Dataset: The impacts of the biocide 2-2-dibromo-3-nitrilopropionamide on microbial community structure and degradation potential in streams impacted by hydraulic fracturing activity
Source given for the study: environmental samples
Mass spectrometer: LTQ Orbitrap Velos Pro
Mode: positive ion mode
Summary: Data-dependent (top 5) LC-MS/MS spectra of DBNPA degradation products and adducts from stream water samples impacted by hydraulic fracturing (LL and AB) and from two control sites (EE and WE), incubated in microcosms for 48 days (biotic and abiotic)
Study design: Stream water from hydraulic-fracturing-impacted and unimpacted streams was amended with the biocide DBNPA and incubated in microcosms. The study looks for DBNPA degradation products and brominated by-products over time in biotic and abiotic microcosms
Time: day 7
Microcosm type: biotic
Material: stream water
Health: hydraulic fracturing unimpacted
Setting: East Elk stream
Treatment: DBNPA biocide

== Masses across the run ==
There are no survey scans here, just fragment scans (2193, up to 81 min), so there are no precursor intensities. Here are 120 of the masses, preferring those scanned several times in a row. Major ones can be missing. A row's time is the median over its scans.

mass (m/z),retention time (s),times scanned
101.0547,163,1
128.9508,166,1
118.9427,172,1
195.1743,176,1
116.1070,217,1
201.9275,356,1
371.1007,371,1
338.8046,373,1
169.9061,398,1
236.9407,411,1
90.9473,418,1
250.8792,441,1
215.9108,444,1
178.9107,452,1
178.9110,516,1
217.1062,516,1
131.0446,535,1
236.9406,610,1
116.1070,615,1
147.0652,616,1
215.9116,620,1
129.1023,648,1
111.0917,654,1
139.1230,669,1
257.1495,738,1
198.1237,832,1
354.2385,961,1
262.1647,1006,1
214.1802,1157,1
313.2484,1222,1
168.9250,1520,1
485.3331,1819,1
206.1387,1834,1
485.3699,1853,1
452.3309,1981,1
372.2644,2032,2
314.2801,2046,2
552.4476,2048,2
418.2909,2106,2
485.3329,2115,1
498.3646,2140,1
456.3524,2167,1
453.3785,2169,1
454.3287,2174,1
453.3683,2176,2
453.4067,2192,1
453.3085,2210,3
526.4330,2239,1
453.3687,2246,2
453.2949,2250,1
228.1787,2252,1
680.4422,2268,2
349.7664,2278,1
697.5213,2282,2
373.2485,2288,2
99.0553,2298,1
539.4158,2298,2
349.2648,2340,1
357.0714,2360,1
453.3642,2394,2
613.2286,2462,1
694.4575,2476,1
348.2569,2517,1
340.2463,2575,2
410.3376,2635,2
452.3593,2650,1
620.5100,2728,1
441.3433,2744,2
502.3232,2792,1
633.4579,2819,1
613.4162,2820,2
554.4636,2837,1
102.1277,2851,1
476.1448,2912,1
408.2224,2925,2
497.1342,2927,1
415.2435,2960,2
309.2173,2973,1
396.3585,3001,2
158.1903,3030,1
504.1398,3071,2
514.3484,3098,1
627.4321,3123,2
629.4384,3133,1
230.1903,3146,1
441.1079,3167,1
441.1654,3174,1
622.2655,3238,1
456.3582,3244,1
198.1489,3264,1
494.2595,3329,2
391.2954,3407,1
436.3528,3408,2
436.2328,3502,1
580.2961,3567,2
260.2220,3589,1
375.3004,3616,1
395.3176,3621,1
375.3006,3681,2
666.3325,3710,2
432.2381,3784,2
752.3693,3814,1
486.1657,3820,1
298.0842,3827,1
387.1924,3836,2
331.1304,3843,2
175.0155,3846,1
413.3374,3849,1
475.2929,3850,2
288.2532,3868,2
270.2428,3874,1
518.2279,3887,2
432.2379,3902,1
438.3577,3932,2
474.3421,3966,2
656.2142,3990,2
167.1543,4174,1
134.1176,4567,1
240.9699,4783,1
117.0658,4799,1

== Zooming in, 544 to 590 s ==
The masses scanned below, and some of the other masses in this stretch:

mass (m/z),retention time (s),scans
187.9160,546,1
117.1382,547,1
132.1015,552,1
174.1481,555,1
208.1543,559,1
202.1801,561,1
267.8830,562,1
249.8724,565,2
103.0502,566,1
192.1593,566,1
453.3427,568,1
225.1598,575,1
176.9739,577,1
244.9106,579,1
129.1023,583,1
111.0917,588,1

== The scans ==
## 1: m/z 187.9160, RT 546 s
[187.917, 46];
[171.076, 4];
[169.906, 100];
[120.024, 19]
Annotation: Likely inorganic or metal-containing ion.

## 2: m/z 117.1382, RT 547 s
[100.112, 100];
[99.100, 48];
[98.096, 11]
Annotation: C6H17N2+; most likely C6H16N2 as [M+H]+. No structure assigned.
Candidates for C6H16N2 [M+H]+, with the chance of each:
  1,6-Hexanediamine, NCCCCCCN (8%)
  n1-Methylpentane-1,5-diamine, CNCCCCCN (4%)
  N'-propylpropane-1,3-diamine, CCCNCCCN (4%)
  other (84%)
Assigned peaks:
  100.112 = C6H14N+ loss of NH3

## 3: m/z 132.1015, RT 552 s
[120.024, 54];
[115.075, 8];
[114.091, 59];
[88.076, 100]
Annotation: C6H14NO2+; most likely C6H13NO2 as [M+H]+. No structure assigned.
Candidates for C6H13NO2 [M+H]+, with the chance of each:
  4-(2-Hydroxyethyl)morpholine, OCCN1CCOCC1 (21%)
  other (79%)
Assigned peaks:
  115.075 = C6H11O2+ loss of NH3
  114.091 = C6H12NO+ loss of H2O
  88.076 = C4H10NO+ loss of C2H4O

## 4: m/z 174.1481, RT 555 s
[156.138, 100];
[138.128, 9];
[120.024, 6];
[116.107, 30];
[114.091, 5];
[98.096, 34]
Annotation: C9H20NO2+; most likely C9H19NO2 as [M+H]+. No structure assigned.
Assigned peaks:
  156.138 = C9H18NO+ loss of H2O
  138.128 = C9H16N+ loss of 2 H2O
  116.107 = C6H14NO+ loss of C3H6O
  114.091 = C6H12NO+ loss of C3H8O
  98.096 = C6H12N+ loss of C3H8O2

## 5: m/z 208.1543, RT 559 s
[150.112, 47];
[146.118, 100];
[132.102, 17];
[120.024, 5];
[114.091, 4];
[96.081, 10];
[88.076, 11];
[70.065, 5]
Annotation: C9H22NO4+; most likely C9H21NO4 as [M+H]+. No structure assigned.
Assigned peaks:
  150.112 = C6H16NO3+ loss of C3H6O
  146.118 = C7H16NO2+ loss of C2H6O2
  132.102 = C6H14NO2+ loss of C3H8O2
  114.091 = C6H12NO+
  96.081 = C6H10N+
  88.076 = C4H10NO+
  70.065 = C4H8N+

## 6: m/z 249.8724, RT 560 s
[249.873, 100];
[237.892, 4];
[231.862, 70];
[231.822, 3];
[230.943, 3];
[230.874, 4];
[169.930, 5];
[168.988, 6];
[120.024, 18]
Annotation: Likely inorganic or metal-containing ion.

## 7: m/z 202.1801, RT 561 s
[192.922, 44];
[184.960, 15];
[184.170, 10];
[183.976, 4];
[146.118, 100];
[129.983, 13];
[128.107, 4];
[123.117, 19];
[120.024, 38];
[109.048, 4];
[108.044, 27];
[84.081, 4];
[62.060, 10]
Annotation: Best ion formula, uncertain: C11H24NO2+. The call may need more than this one scan.

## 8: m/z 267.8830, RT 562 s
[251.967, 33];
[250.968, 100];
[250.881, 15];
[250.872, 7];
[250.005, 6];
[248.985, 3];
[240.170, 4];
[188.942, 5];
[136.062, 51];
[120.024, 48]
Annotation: Likely inorganic or metal-containing ion.

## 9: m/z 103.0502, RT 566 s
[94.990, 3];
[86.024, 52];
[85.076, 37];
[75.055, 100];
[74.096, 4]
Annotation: C3H7N2O2+; most likely C3H6N2O2 as [M+H]+. No structure assigned.
Candidates for C3H6N2O2 [M+H]+, with the chance of each:
  Malonamide, NC(=O)CC(N)=O (27%)
  other (73%)
Assigned peaks:
  86.024 = C3H4NO2+ loss of NH3
  75.055 = C2H7N2O+ loss of CO

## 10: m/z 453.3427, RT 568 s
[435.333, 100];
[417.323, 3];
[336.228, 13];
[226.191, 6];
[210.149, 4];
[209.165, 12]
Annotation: Tentatively O=C1CCCCC(=O)NCCCCCCNC(=O)CCCCC(=O)NCCCCCCN1 (C24H44N4O4, [M+H]+).
Candidates for C24H44N4O4 [M+H]+, with the chance of each:
  O=C1CCCCC(=O)NCCCCCCNC(=O)CCCCC(=O)NCCCCCCN1 (64%)
  O=C1CCCCCNC(=O)CCCCCNC(=O)CCCCCNC(=O)CCCCCN1 (8%)
  other (28%)
Assigned peaks:
  435.333 = C24H43N4O3+ loss of H2O
  336.228 = C18H30N3O3+
  226.191 = C12H24N3O+
  209.165 = C12H21N2O+

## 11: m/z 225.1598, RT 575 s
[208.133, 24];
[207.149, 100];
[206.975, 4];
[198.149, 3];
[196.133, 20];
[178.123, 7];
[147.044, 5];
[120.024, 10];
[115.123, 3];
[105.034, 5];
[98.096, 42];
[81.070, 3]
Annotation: C12H21N2O2+; most likely C12H20N2O2 as [M+H]+. No structure assigned.
Assigned peaks:
  208.133 = C12H18NO2+ loss of NH3
  207.149 = C12H19N2O+ loss of H2O
  196.133 = C11H18NO2+ loss of CH3N
  178.123 = C11H16NO+ loss of CH5NO
  105.034 = C7H5O+
  98.096 = C6H12N+

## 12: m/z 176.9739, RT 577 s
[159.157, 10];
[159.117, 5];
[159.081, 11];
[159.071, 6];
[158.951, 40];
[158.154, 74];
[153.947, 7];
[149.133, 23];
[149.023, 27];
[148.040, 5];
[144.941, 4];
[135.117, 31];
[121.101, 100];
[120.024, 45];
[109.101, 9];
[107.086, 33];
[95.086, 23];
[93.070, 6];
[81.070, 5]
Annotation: Unknown.

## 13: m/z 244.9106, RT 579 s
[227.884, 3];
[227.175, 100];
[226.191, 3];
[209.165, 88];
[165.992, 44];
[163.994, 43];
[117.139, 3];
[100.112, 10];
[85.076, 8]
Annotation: Unassigned.

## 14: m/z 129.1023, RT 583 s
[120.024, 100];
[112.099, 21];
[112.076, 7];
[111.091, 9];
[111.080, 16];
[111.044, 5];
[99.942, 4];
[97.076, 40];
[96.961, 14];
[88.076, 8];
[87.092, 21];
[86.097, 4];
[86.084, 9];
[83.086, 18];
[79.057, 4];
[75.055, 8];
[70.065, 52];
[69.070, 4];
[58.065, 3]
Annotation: C6H13N2O+; most likely C6H12N2O as [M+H]+. No structure assigned.

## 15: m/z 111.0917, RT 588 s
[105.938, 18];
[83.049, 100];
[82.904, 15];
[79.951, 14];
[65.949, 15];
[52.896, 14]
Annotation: Composition C6H11N2+; not identified further. Much of the strong signal is not assigned to this ion.

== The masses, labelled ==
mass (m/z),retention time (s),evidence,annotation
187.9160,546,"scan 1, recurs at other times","probably an inorganic or metal-containing ion (perhaps background, or a peak's tail)"
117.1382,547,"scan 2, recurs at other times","probably C6H16N2 [M+H]+ (perhaps background, or a peak's tail)"
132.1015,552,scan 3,probably C6H13NO2 [M+H]+
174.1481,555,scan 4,probably C9H19NO2 [M+H]+
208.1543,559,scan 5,probably C9H21NO4 [M+H]+
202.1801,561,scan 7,tentatively C11H24NO2+
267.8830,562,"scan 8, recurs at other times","probably an inorganic or metal-containing ion (perhaps background, or a peak's tail)"
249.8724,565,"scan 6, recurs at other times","probably an inorganic or metal-containing ion (perhaps background, or a peak's tail)"
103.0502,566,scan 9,probably C3H6N2O2 [M+H]+
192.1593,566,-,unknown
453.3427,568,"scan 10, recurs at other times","tentatively O=C1CCCCC(=O)NCCCCCCNC(=O)CCCCC(=O)NCCCCCCN1, C24H44N4O4 [M+H]+, usually a lab contaminant (perhaps background, or a peak's tail)"
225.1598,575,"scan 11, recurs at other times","probably C12H20N2O2 [M+H]+ (perhaps background, or a peak's tail)"
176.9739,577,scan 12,unknown
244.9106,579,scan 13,unknown
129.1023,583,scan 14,probably C6H12N2O [M+H]+
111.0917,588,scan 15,probably C6H11N2+ (the spectrum may be mixed)